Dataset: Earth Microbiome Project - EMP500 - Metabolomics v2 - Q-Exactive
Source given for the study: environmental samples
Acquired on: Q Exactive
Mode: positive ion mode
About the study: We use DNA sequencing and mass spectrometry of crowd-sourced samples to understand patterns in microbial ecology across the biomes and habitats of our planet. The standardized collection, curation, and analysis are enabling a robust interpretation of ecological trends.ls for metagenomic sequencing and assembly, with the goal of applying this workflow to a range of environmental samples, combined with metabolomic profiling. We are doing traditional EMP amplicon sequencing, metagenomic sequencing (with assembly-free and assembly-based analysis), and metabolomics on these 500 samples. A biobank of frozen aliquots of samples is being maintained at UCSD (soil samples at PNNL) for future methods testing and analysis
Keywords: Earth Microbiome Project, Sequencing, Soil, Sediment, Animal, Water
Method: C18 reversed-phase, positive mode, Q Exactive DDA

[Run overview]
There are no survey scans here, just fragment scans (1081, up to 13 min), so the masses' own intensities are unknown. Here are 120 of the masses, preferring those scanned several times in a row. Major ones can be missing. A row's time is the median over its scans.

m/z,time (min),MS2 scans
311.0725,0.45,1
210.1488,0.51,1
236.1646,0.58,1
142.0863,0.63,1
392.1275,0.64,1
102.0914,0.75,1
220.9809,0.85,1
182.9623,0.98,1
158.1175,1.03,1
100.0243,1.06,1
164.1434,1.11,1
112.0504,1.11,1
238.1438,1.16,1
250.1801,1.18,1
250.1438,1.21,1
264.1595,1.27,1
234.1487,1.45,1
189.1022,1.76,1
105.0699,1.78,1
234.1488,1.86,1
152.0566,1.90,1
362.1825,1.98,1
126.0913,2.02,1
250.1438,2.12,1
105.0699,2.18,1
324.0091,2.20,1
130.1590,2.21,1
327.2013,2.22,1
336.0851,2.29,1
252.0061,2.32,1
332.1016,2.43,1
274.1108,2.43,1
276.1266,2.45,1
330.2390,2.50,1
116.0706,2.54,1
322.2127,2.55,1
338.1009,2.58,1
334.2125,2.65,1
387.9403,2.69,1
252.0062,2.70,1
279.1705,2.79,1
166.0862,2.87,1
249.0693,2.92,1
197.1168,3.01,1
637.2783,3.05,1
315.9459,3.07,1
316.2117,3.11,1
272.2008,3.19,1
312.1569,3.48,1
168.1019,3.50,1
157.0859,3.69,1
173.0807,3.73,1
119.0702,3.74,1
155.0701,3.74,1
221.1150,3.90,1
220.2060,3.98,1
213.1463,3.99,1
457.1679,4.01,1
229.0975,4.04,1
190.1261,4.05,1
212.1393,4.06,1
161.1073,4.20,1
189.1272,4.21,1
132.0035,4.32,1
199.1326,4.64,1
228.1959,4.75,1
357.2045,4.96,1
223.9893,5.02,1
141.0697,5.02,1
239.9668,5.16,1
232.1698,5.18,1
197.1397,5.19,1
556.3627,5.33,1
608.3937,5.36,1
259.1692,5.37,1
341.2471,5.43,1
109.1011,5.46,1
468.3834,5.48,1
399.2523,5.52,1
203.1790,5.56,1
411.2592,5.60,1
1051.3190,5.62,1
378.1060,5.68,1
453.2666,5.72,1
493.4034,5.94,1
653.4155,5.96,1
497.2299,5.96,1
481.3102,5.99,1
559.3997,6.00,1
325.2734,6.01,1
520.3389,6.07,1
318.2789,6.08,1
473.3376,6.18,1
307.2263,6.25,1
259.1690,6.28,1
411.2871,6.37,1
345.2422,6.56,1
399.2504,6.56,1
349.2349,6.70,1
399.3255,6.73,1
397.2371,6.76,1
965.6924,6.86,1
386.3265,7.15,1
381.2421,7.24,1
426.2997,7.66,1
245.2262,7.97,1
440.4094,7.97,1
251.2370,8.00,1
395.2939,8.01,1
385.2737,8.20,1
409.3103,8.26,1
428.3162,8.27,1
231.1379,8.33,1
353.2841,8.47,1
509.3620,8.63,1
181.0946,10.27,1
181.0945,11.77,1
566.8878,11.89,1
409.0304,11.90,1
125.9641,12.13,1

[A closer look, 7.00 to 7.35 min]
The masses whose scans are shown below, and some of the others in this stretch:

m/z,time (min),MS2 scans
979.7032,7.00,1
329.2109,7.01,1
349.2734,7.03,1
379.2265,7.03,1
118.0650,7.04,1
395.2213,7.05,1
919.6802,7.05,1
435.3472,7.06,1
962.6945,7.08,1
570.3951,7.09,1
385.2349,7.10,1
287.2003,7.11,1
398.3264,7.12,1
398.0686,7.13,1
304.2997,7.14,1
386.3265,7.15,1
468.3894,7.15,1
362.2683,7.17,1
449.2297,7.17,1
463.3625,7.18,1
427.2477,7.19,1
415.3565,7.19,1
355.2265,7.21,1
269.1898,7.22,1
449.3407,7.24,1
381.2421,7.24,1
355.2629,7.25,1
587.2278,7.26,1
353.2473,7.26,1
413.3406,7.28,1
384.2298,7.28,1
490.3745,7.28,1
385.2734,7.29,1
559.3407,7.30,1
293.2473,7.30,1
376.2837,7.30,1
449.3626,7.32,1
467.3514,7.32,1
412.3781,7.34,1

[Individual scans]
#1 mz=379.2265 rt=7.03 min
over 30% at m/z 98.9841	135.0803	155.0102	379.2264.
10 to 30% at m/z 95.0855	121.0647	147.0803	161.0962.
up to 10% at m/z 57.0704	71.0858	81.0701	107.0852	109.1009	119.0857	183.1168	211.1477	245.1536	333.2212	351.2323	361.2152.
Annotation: The ion is C25H31O3+.
Peak formulas, by exact mass: m/z 57.0704 C4H9+ | m/z 71.0858 C5H11+ | m/z 81.0701 C6H9+ | m/z 95.0855 C7H11+ | m/z 107.0852 C8H11+ | m/z 109.1009 C8H13+ | m/z 119.0857 C9H11+ | m/z 121.0647 C8H9O+ | m/z 135.0803 C9H11O+ | m/z 147.0803 C10H11O+ | m/z 161.0962 C11H13O+ | m/z 183.1168 C14H15+ (loss of C11H16O3) | m/z 211.1477 C16H19+ (loss of C9H12O3) | m/z 245.1536 C16H21O2+ (loss of C9H10O) | m/z 333.2212 C24H29O+ (loss of CH2O2) | m/z 351.2323 C24H31O2+ (loss of CO) | m/z 361.2152 C25H29O2+ (loss of H2O) | m/z 379.2264 C25H31O3+ (precursor)

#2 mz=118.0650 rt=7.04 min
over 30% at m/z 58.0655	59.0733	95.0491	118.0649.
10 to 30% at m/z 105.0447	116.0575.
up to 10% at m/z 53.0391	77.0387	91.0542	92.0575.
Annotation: The ion is C8H8N+.

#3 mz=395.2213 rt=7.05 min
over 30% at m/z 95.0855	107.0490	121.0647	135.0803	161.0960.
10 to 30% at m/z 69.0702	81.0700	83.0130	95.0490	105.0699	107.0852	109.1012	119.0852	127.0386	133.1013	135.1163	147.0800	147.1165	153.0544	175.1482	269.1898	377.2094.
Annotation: The ion is C25H31O4+.
Peak formulas, by exact mass: m/z 69.0702 C5H9+ | m/z 81.0700 C6H9+ | m/z 83.0130 C4H3O2+ | m/z 95.0490 C6H7O+ | m/z 95.0855 C7H11+ | m/z 105.0699 C8H9+ | m/z 107.0490 C7H7O+ | m/z 107.0852 C8H11+ | m/z 109.1012 C8H13+ | m/z 119.0852 C9H11+ | m/z 121.0647 C8H9O+ | m/z 127.0386 C6H7O3+ | m/z 133.1013 C10H13+ | m/z 135.0803 C9H11O+ | m/z 135.1163 C10H15+ | m/z 147.0800 C10H11O+ | m/z 147.1165 C11H15+ | m/z 153.0544 C8H9O3+ | m/z 161.0960 C11H13O+ | m/z 175.1482 C13H19+ | m/z 269.1898 C19H25O+ (loss of C6H6O3)

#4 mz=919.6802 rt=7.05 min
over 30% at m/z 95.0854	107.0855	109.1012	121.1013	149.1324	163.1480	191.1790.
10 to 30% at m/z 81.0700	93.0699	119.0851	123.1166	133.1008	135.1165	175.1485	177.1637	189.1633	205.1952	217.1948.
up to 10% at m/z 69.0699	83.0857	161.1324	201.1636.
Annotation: By mass alone: 163.1480 C12H19+, 161.1324 C12H17+, 149.1324 C11H17+, 135.1165 C10H15+, 133.1008 C10H13+, 123.1166 C9H15+, 121.1013 C9H13+, 119.0851 C9H11+, 109.1012 C8H13+, 107.0855 C8H11+, 95.0854 C7H11+, 93.0699 C7H9+, 83.0857 C6H11+, 81.0700 C6H9+, 69.0699 C5H9+.

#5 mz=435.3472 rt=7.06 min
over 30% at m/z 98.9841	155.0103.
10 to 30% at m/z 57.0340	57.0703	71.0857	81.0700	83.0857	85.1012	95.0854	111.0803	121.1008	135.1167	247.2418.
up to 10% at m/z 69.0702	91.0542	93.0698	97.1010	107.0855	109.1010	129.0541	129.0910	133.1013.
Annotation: Ion formula probably C27H47O4+. This ion alone may not settle the call. Much of the strong signal is not assigned to this ion.

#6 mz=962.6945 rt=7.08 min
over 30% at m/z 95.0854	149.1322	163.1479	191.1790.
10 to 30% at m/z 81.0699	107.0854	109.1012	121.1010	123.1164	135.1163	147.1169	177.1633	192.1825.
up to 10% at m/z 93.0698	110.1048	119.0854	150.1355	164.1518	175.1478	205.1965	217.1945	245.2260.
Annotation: C56H92N5O8+; most likely C28H44N2O4 as [2M+NH4]+. No structure assigned. Class: Carboxylic acids and derivatives. This ion alone may not settle the call.
Peak formulas, by exact mass: m/z 81.0699 C6H9+ | m/z 93.0698 C7H9+ | m/z 95.0854 C7H11+ | m/z 107.0854 C8H11+ | m/z 109.1012 C8H13+ | m/z 119.0854 C9H11+ | m/z 121.1010 C9H13+ | m/z 123.1164 C9H15+ | m/z 135.1163 C10H15+ | m/z 147.1169 C11H15+ | m/z 149.1322 C11H17+ | m/z 163.1479 C12H19+ | m/z 175.1478 C13H19+ | m/z 177.1633 C13H21+ | m/z 191.1790 C14H23+ | m/z 217.1945 C16H25+ | m/z 245.2260 C18H29+

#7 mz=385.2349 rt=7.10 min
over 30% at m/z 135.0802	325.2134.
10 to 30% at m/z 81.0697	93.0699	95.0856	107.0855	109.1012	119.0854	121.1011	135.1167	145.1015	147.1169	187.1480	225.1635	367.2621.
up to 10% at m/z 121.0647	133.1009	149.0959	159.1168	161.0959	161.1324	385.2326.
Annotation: Ion formula probably C22H34NaO4+.
Peak formulas, by exact mass: m/z 81.0697 C6H9+ | m/z 93.0699 C7H9+ | m/z 95.0856 C7H11+ | m/z 107.0855 C8H11+ | m/z 109.1012 C8H13+ | m/z 119.0854 C9H11+ | m/z 121.0647 C8H9O+ | m/z 121.1011 C9H13+ | m/z 133.1009 C10H13+ | m/z 135.0802 C9H11O+ | m/z 135.1167 C10H15+ | m/z 145.1015 C11H13+ | m/z 147.1169 C11H15+ | m/z 149.0959 C10H13O+ | m/z 159.1168 C12H15+ | m/z 161.0959 C11H13O+ | m/z 161.1324 C12H17+ | m/z 187.1480 C14H19+ (loss of C8H15NaO4) | m/z 225.1635 C17H21+ | m/z 325.2134 C20H30NaO2+ (loss of C2H4O2) | m/z 385.2326 C22H34NaO4+ (precursor)
Candidates for C22H34O4 [M+Na]+, with the chance of each: Rotundifuran, CC(=O)OC1CC(C)C(O)(CCc2ccoc2)C2(C)CCCC(C)(C)C12, p=0.19 | other, p=0.81

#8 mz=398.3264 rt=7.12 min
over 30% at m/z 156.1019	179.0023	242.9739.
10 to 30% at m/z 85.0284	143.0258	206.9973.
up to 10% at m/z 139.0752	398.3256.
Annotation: By mass alone: 156.1019 C8H14NO2+, 85.0284 C4H5O2+.

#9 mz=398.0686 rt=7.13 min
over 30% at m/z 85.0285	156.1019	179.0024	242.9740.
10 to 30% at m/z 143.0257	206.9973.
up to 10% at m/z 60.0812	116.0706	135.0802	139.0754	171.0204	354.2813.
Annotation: [M+H]+ of C16H22Cl3NO4; best candidate, uncertain: Dysidin, COC(=CC(=O)N1C(=O)C=C(OC)C1C(C)C)CC(C)C(Cl)(Cl)Cl. Class: Carboxylic acids and derivatives.
Peak formulas, by exact mass: m/z 60.0812 C3H10N+ | m/z 85.0285 C4H5O2+ | m/z 116.0706 C5H10NO2+ | m/z 135.0802 C9H11O+ | m/z 139.0754 C8H11O2+ | m/z 143.0257 C7H8ClO+ | m/z 156.1019 C8H14NO2+ | m/z 171.0204 C8H8ClO2+ | m/z 179.0024 C7H9Cl2O+ | m/z 206.9973 C8H9Cl2O2+ (loss of C8H14ClNO2) | m/z 242.9740 C8H10Cl3O2+ (loss of C8H13NO2)
Candidates for C16H22Cl3NO4 [M+H]+, with the chance of each: Dysidin, COC(=CC(=O)N1C(=O)C=C(OC)C1C(C)C)CC(C)C(Cl)(Cl)Cl, p=0.54 | COC(=CC(=O)N1C(=O)C=C(O)C1CC(C)C)CC(C)C(Cl)(Cl)Cl (in silico), p=0.03 | other, p=0.43

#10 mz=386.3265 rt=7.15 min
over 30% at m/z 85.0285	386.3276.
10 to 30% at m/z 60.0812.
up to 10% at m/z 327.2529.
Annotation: acylcarnitine; CAR 15:0; C22H43NO4; [M+H]+. Branching and the place of the chain on the backbone are not determined.
Peak formulas, by exact mass: m/z 60.0812 C3H10N+ | m/z 85.0285 C4H5O2+ | m/z 327.2529 C19H35O4+ (loss of C3H9N) | m/z 386.3276 C22H44NO4+ (precursor)

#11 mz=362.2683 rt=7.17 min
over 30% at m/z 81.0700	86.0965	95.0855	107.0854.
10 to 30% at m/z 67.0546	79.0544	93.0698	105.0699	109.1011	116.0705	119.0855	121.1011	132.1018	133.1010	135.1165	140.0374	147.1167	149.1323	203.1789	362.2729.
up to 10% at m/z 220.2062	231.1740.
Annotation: The ion is C22H36NO3+.
Peak formulas, by exact mass: m/z 67.0546 C5H7+ | m/z 79.0544 C6H7+ | m/z 81.0700 C6H9+ | m/z 86.0965 C5H12N+ | m/z 93.0698 C7H9+ | m/z 95.0855 C7H11+ | m/z 105.0699 C8H9+ | m/z 107.0854 C8H11+ | m/z 109.1011 C8H13+ | m/z 116.0705 C5H10NO2+ | m/z 119.0855 C9H11+ | m/z 121.1011 C9H13+ | m/z 132.1018 C6H14NO2+ | m/z 133.1010 C10H13+ | m/z 135.1165 C10H15+ | m/z 147.1167 C11H15+ | m/z 149.1323 C11H17+ | m/z 203.1789 C15H23+ (loss of C7H13NO3) | m/z 220.2062 C15H26N+ (loss of C7H10O3) | m/z 231.1740 C16H23O+ (loss of C6H13NO2) | m/z 362.2729 C22H36NO3+ (precursor)

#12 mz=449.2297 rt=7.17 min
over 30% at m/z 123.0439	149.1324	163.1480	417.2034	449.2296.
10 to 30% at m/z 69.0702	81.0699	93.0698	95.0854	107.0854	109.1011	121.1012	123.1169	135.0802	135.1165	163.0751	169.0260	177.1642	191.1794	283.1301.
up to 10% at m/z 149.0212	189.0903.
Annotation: C26H34NaO5+; most likely C26H34O5 as [M+Na]+. No structure assigned. This ion alone may not settle the call.
Peak formulas, by exact mass: m/z 69.0702 C5H9+ | m/z 81.0699 C6H9+ | m/z 93.0698 C7H9+ | m/z 95.0854 C7H11+ | m/z 107.0854 C8H11+ | m/z 109.1011 C8H13+ | m/z 121.1012 C9H13+ | m/z 123.0439 C7H7O2+ | m/z 123.1169 C9H15+ | m/z 135.0802 C9H11O+ | m/z 135.1165 C10H15+ | m/z 149.0212 C6H6NaO3+ | m/z 149.1324 C11H17+ | m/z 163.0751 C10H11O2+ | m/z 163.1480 C12H19+ | m/z 169.0260 C9H6NaO2+ | m/z 177.1642 C13H21+ | m/z 189.0903 C12H13O2+ | m/z 191.1794 C14H23+ | m/z 283.1301 C16H20NaO3+ (loss of C10H14O2) | m/z 417.2034 C25H30NaO4+ (loss of CH4O) | m/z 449.2296 C26H34NaO5+ (precursor)

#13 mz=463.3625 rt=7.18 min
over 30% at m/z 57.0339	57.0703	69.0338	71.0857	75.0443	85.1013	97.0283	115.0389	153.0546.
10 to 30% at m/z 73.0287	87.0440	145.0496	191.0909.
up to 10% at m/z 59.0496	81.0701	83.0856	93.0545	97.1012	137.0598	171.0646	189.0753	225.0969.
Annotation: C25H51O7+; most likely C25H50O7 as [M+H]+. No structure assigned.
Peak formulas, by exact mass: m/z 57.0339 C3H5O+ | m/z 57.0703 C4H9+ | m/z 59.0496 C3H7O+ | m/z 69.0338 C4H5O+ | m/z 71.0857 C5H11+ | m/z 73.0287 C3H5O2+ | m/z 75.0443 C3H7O2+ | m/z 81.0701 C6H9+ | m/z 83.0856 C6H11+ | m/z 85.1013 C6H13+ | m/z 87.0440 C4H7O2+ | m/z 93.0545 C3H9O3+ | m/z 97.0283 C5H5O2+ | m/z 97.1012 C7H13+ | m/z 115.0389 C5H7O3+ | m/z 137.0598 C8H9O2+ | m/z 145.0496 C6H9O4+ | m/z 153.0546 C8H9O3+ | m/z 171.0646 C8H11O4+ | m/z 189.0753 C8H13O5+ | m/z 191.0909 C8H15O5+ | m/z 225.0969 C8H17O7+
Candidates for C25H50O7 [M+H]+, with the chance of each: sacrotride A, CCCCCCC(C)CCCCCCCCCOCC(O)COC1C(O)C(O)C(O)C1O, p=0.20 | CC(C)CCCCCCCCCCCCCCOCC(O)COC1C(O)C(O)C(O)C1O, p=0.09 | CCCCCCCCCCCCCCCCCOCC(O)COC1C(O)C(O)C(O)C1O (in silico), p=0.03 | other, p=0.68

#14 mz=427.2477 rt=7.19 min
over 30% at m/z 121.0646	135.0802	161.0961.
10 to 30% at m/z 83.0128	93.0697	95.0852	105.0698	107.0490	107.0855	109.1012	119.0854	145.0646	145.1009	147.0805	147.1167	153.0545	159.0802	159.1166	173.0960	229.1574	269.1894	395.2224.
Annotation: Comes out with scan 12, and together they fit one molecule, C26H34O5, as [M+Na]+ there and [M+H]+ here. The ion is then C26H35O5+.
Peak formulas, by exact mass: m/z 83.0128 C4H3O2+ | m/z 93.0697 C7H9+ | m/z 95.0852 C7H11+ | m/z 105.0698 C8H9+ | m/z 107.0490 C7H7O+ | m/z 107.0855 C8H11+ | m/z 109.1012 C8H13+ | m/z 119.0854 C9H11+ | m/z 121.0646 C8H9O+ | m/z 135.0802 C9H11O+ | m/z 145.0646 C10H9O+ | m/z 145.1009 C11H13+ | m/z 147.0805 C10H11O+ | m/z 147.1167 C11H15+ | m/z 153.0545 C8H9O3+ | m/z 159.0802 C11H11O+ | m/z 159.1166 C12H15+ | m/z 161.0961 C11H13O+ | m/z 173.0960 C12H13O+ | m/z 269.1894 C19H25O+ (loss of C7H10O4) | m/z 395.2224 C25H31O4+ (loss of CH4O)

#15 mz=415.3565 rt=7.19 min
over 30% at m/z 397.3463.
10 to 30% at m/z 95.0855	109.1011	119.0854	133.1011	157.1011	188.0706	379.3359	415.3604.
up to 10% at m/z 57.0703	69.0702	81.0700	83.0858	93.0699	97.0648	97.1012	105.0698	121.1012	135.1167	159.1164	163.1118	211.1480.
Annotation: The ion is C28H47O2+.
Peak formulas, by exact mass: m/z 57.0703 C4H9+ | m/z 69.0702 C5H9+ | m/z 81.0700 C6H9+ | m/z 83.0858 C6H11+ | m/z 93.0699 C7H9+ | m/z 95.0855 C7H11+ | m/z 97.0648 C6H9O+ | m/z 97.1012 C7H13+ | m/z 105.0698 C8H9+ | m/z 109.1011 C8H13+ | m/z 119.0854 C9H11+ | m/z 121.1012 C9H13+ | m/z 133.1011 C10H13+ | m/z 135.1167 C10H15+ | m/z 157.1011 C12H13+ | m/z 159.1164 C12H15+ | m/z 163.1118 C11H15O+ | m/z 211.1480 C16H19+ | m/z 379.3359 C28H43+ (loss of 2 H2O) | m/z 397.3463 C28H45O+ (loss of H2O) | m/z 415.3604 C28H47O2+ (precursor)

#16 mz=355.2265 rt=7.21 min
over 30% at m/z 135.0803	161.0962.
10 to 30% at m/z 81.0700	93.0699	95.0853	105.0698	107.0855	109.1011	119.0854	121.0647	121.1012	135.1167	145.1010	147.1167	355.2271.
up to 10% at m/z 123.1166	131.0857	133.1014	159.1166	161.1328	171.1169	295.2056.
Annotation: The ion is C23H31O3+.
Peak formulas, by exact mass: m/z 81.0700 C6H9+ | m/z 93.0699 C7H9+ | m/z 95.0853 C7H11+ | m/z 105.0698 C8H9+ | m/z 107.0855 C8H11+ | m/z 109.1011 C8H13+ | m/z 119.0854 C9H11+ | m/z 121.0647 C8H9O+ | m/z 121.1012 C9H13+ | m/z 123.1166 C9H15+ | m/z 131.0857 C10H11+ | m/z 133.1014 C10H13+ | m/z 135.0803 C9H11O+ | m/z 135.1167 C10H15+ | m/z 145.1010 C11H13+ | m/z 147.1167 C11H15+ | m/z 159.1166 C12H15+ (loss of C11H16O3) | m/z 161.0962 C11H13O+ (loss of C12H18O2) | m/z 161.1328 C12H17+ (loss of C11H14O3) | m/z 171.1169 C13H15+ (loss of C10H16O3) | m/z 295.2056 C21H27O+ (loss of C2H4O2) | m/z 355.2271 C23H31O3+ (precursor)

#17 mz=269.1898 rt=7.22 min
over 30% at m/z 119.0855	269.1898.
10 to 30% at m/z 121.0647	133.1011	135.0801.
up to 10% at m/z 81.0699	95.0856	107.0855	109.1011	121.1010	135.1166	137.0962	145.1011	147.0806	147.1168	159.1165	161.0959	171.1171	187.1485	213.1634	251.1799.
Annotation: The ion is C19H25O+.
Peak formulas, by exact mass: m/z 81.0699 C6H9+ (loss of C13H16O) | m/z 95.0856 C7H11+ (loss of C12H14O) | m/z 107.0855 C8H11+ (loss of C11H14O) | m/z 109.1011 C8H13+ (loss of C11H12O) | m/z 119.0855 C9H11+ (loss of C10H14O) | m/z 121.0647 C8H9O+ (loss of C11H16) | m/z 121.1010 C9H13+ (loss of C10H12O) | m/z 133.1011 C10H13+ (loss of C9H12O) | m/z 135.0801 C9H11O+ (loss of C10H14) | m/z 135.1166 C10H15+ (loss of C9H10O) | m/z 137.0962 C9H13O+ (loss of C10H12) | m/z 145.1011 C11H13+ (loss of C8H12O) | m/z 147.0806 C10H11O+ (loss of C9H14) | m/z 147.1168 C11H15+ (loss of C8H10O) | m/z 159.1165 C12H15+ (loss of C7H10O) | m/z 161.0959 C11H13O+ (loss of C8H12) | m/z 171.1171 C13H15+ (loss of C6H10O) | m/z 187.1485 C14H19+ (loss of C5H6O) | m/z 213.1634 C16H21+ (loss of C3H4O) | m/z 251.1799 C19H23+ (loss of H2O) | m/z 269.1898 C19H25O+ (precursor)

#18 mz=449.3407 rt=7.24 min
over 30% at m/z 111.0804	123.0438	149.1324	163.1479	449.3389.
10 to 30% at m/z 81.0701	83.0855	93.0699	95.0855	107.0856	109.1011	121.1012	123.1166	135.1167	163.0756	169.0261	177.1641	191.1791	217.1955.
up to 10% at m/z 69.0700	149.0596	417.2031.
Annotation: Ion formula probably C31H45O2+. Class: Prenol lipids.
Peak formulas, by exact mass: m/z 69.0700 C5H9+ | m/z 81.0701 C6H9+ | m/z 83.0855 C6H11+ | m/z 93.0699 C7H9+ | m/z 95.0855 C7H11+ | m/z 107.0856 C8H11+ | m/z 109.1011 C8H13+ | m/z 111.0804 C7H11O+ | m/z 121.1012 C9H13+ | m/z 123.0438 C7H7O2+ | m/z 123.1166 C9H15+ | m/z 135.1167 C10H15+ | m/z 149.0596 C9H9O2+ | m/z 149.1324 C11H17+ | m/z 163.0756 C10H11O2+ | m/z 163.1479 C12H19+ | m/z 177.1641 C13H21+ | m/z 191.1791 C14H23+ | m/z 217.1955 C16H25+ | m/z 449.3389 C31H45O2+ (precursor)

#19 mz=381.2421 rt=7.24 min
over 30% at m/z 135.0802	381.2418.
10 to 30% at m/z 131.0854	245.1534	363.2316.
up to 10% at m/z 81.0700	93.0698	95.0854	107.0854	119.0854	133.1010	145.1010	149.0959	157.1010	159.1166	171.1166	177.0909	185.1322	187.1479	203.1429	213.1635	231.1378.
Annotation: The ion is C25H33O3+.
Peak formulas, by exact mass: m/z 81.0700 C6H9+ | m/z 93.0698 C7H9+ | m/z 95.0854 C7H11+ | m/z 107.0854 C8H11+ | m/z 119.0854 C9H11+ | m/z 131.0854 C10H11+ | m/z 133.1010 C10H13+ | m/z 135.0802 C9H11O+ | m/z 145.1010 C11H13+ | m/z 149.0959 C10H13O+ | m/z 157.1010 C12H13+ | m/z 159.1166 C12H15+ | m/z 171.1166 C13H15+ | m/z 177.0909 C11H13O2+ | m/z 185.1322 C14H17+ (loss of C11H16O3) | m/z 187.1479 C14H19+ (loss of C11H14O3) | m/z 203.1429 C14H19O+ (loss of C11H14O2) | m/z 213.1635 C16H21+ (loss of C9H12O3) | m/z 231.1378 C15H19O2+ (loss of C10H14O) | m/z 245.1534 C16H21O2+ (loss of C9H12O) | m/z 363.2316 C25H31O2+ (loss of H2O) | m/z 381.2418 C25H33O3+ (precursor)

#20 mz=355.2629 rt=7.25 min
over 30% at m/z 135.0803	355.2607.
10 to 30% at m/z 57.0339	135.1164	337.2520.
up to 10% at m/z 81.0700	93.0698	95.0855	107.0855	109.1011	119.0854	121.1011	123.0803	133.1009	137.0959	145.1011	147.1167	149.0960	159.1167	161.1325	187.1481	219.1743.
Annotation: C24H35O2+; most likely C24H34O2 as [M+H]+. No structure assigned. Class: Steroids and steroid derivatives.
Peak formulas, by exact mass: m/z 57.0339 C3H5O+ | m/z 81.0700 C6H9+ | m/z 93.0698 C7H9+ | m/z 95.0855 C7H11+ | m/z 107.0855 C8H11+ | m/z 109.1011 C8H13+ | m/z 119.0854 C9H11+ | m/z 121.1011 C9H13+ | m/z 123.0803 C8H11O+ | m/z 133.1009 C10H13+ | m/z 135.0803 C9H11O+ | m/z 135.1164 C10H15+ | m/z 137.0959 C9H13O+ | m/z 145.1011 C11H13+ | m/z 147.1167 C11H15+ | m/z 149.0960 C10H13O+ | m/z 159.1167 C12H15+ (loss of C12H20O2) | m/z 161.1325 C12H17+ (loss of C12H18O2) | m/z 187.1481 C14H19+ (loss of C10H16O2) | m/z 219.1743 C15H23O+ (loss of C9H12O) | m/z 337.2520 C24H33O+ (loss of H2O) | m/z 355.2607 C24H35O2+ (precursor)
Candidates for C24H34O2 [M+H]+, with the chance of each: CCC(=O)C1(C)C(C)CC2C3CCC4=CC(=O)CCC4(C)C3=CCC21C, p=0.16 | CCC(=O)C1(C)CCC2C3CC(C)C4=CC(=O)CCC4(C)C3=CCC21C, p=0.08 | CCC(=O)C1C(C)CC2C3CC(C)C4=CC(=O)CCC4(C)C3=CCC21C, p=0.08 | other, p=0.68

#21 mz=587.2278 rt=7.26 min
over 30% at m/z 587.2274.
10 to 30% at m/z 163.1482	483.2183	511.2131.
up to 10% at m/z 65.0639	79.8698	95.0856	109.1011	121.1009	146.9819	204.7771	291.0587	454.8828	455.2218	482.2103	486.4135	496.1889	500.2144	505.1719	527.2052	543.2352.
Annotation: By mass alone: 163.1482 C12H19+, 121.1009 C9H13+, 109.1011 C8H13+, 95.0856 C7H11+.

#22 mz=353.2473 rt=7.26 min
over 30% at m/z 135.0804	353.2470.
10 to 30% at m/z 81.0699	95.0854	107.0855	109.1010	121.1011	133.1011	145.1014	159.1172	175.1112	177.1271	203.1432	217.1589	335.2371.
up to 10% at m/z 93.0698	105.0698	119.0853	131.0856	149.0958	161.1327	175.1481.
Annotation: The ion is C24H33O2+.
Peak formulas, by exact mass: m/z 81.0699 C6H9+ | m/z 93.0698 C7H9+ | m/z 95.0854 C7H11+ | m/z 105.0698 C8H9+ | m/z 107.0855 C8H11+ | m/z 109.1010 C8H13+ | m/z 119.0853 C9H11+ | m/z 121.1011 C9H13+ | m/z 131.0856 C10H11+ | m/z 133.1011 C10H13+ | m/z 135.0804 C9H11O+ | m/z 145.1014 C11H13+ | m/z 149.0958 C10H13O+ | m/z 159.1172 C12H15+ (loss of C12H18O2) | m/z 161.1327 C12H17+ (loss of C12H16O2) | m/z 175.1112 C12H15O+ (loss of C12H18O) | m/z 175.1481 C13H19+ (loss of C11H14O2) | m/z 177.1271 C12H17O+ (loss of C12H16O) | m/z 203.1432 C14H19O+ (loss of C10H14O) | m/z 217.1589 C15H21O+ (loss of C9H12O) | m/z 335.2371 C24H31O+ (loss of H2O) | m/z 353.2470 C24H33O2+ (precursor)

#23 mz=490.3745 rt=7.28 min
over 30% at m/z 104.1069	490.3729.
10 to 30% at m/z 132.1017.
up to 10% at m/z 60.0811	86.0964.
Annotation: Tentatively LDGCC 16:0, CCCCCCCCCCCCCCCC(=O)OCC(O)COC(OCC[N+](C)(C)C)C(=O)[O-] or a related isomer (C26H51NO7, [M+H]+).
Peak formulas, by exact mass: m/z 60.0811 C3H10N+ | m/z 86.0964 C5H12N+ | m/z 104.1069 C5H14NO+ | m/z 132.1017 C6H14NO2+ | m/z 490.3729 C26H52NO7+ (precursor)
Candidates for C26H51NO7 [M+H]+, with the chance of each: LDGCC 16:0, CCCCCCCCCCCCCCCC(=O)OCC(O)COC(OCC[N+](C)(C)C)C(=O)[O-], p=0.42 | other, p=0.58

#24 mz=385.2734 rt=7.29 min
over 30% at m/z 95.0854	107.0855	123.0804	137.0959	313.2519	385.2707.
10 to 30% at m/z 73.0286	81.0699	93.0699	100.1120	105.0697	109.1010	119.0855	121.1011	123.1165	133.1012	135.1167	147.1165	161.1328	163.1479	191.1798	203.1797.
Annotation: The ion is C25H37O3+.
Peak formulas, by exact mass: m/z 73.0286 C3H5O2+ | m/z 81.0699 C6H9+ | m/z 93.0699 C7H9+ | m/z 95.0854 C7H11+ | m/z 105.0697 C8H9+ | m/z 107.0855 C8H11+ | m/z 109.1010 C8H13+ | m/z 119.0855 C9H11+ | m/z 121.1011 C9H13+ | m/z 123.0804 C8H11O+ | m/z 123.1165 C9H15+ | m/z 133.1012 C10H13+ | m/z 135.1167 C10H15+ | m/z 137.0959 C9H13O+ | m/z 147.1165 C11H15+ | m/z 161.1328 C12H17+ | m/z 163.1479 C12H19+ | m/z 191.1798 C14H23+ (loss of C11H14O3) | m/z 203.1797 C15H23+ (loss of C10H14O3) | m/z 313.2519 C22H33O+ (loss of C3H4O2) | m/z 385.2707 C25H37O3+ (precursor)

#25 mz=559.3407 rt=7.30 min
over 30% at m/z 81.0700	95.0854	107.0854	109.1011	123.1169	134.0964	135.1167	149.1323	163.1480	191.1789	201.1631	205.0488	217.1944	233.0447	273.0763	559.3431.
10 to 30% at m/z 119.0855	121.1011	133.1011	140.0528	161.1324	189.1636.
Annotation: Tentative formulas, best first: C36H47O5+ 0.63; C28H51N2O7S+ 0.09. If C36H47O5+: fragments: 273.0763 C15H13O5+, 233.0447 C12H9O5+, 217.1944 C16H25+, 205.0488 C11H9O4+, 201.1631 C15H21+, 191.1789 C14H23+, 189.1636 C14H21+, 163.1480 C12H19+, 161.1324 C12H17+, 149.1323 C11H17+, 135.1167 C10H15+, 133.1011 C10H13+, 123.1169 C9H15+, 121.1011 C9H13+, 119.0855 C9H11+, 109.1011 C8H13+, 107.0854 C8H11+, 95.0854 C7H11+, 81.0700 C6H9+.

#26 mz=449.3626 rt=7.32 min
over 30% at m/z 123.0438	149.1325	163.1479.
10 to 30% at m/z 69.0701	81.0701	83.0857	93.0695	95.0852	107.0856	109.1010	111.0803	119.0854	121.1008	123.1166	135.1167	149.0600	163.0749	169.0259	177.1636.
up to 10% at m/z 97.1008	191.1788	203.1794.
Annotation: Ion formula probably C28H49O4+.
Peak formulas, by exact mass: m/z 69.0701 C5H9+ | m/z 81.0701 C6H9+ | m/z 83.0857 C6H11+ | m/z 93.0695 C7H9+ | m/z 95.0852 C7H11+ | m/z 97.1008 C7H13+ | m/z 107.0856 C8H11+ | m/z 109.1010 C8H13+ | m/z 111.0803 C7H11O+ | m/z 119.0854 C9H11+ | m/z 121.1008 C9H13+ | m/z 123.0438 C7H7O2+ | m/z 123.1166 C9H15+ | m/z 135.1167 C10H15+ | m/z 149.0600 C9H9O2+ | m/z 149.1325 C11H17+ | m/z 163.0749 C10H11O2+ | m/z 163.1479 C12H19+ | m/z 177.1636 C13H21+ | m/z 191.1788 C14H23+ | m/z 203.1794 C15H23+

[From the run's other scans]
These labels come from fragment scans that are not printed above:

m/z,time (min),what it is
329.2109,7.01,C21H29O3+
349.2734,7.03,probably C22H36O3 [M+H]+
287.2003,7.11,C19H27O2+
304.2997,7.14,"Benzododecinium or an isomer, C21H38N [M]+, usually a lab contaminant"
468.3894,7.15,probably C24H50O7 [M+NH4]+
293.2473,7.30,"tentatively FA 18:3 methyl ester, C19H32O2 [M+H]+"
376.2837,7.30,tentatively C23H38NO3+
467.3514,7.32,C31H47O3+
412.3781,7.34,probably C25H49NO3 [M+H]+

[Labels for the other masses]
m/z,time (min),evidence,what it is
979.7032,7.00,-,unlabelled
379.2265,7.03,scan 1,C25H31O3+
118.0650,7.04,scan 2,probably C8H8N+
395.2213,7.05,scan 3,C25H31O4+
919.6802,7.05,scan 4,unlabelled
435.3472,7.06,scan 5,tentatively C27H47O4+ (the spectrum may be mixed)
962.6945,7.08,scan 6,probably C28H44N2O4 [2M+NH4]+
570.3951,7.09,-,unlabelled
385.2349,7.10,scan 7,tentatively C22H34NaO4+
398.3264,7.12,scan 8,unlabelled
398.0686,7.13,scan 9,"tentatively Dysidin, C16H22Cl3NO4 [M+H]+"
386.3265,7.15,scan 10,"CAR 15:0, C22H43NO4 [M+H]+"
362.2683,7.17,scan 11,C22H36NO3+
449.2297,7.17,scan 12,probably C26H34O5 [M+Na]+
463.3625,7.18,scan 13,probably C25H50O7 [M+H]+
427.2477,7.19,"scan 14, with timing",probably [M+H]+ of the molecule that gives 449.2297 (C26H34O5)
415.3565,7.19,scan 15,C28H47O2+
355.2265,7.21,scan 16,C23H31O3+
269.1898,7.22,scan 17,C19H25O+
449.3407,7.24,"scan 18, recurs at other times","tentatively C31H45O2+ (perhaps background, or a peak's tail)"
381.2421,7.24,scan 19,C25H33O3+
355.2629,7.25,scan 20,probably C24H34O2 [M+H]+
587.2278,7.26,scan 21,unlabelled
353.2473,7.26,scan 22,C24H33O2+
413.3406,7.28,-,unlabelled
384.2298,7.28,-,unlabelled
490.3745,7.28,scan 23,"tentatively LDGCC 16:0 or an isomer, C26H51NO7 [M+H]+"
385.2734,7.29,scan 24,C25H37O3+
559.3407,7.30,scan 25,unlabelled
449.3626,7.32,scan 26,tentatively C28H49O4+

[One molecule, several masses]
- At 7.17 min, 2 masses probably come from one molecule, C26H34O5: 449.2297 [M+Na]+ and 427.2477 [M+H]+.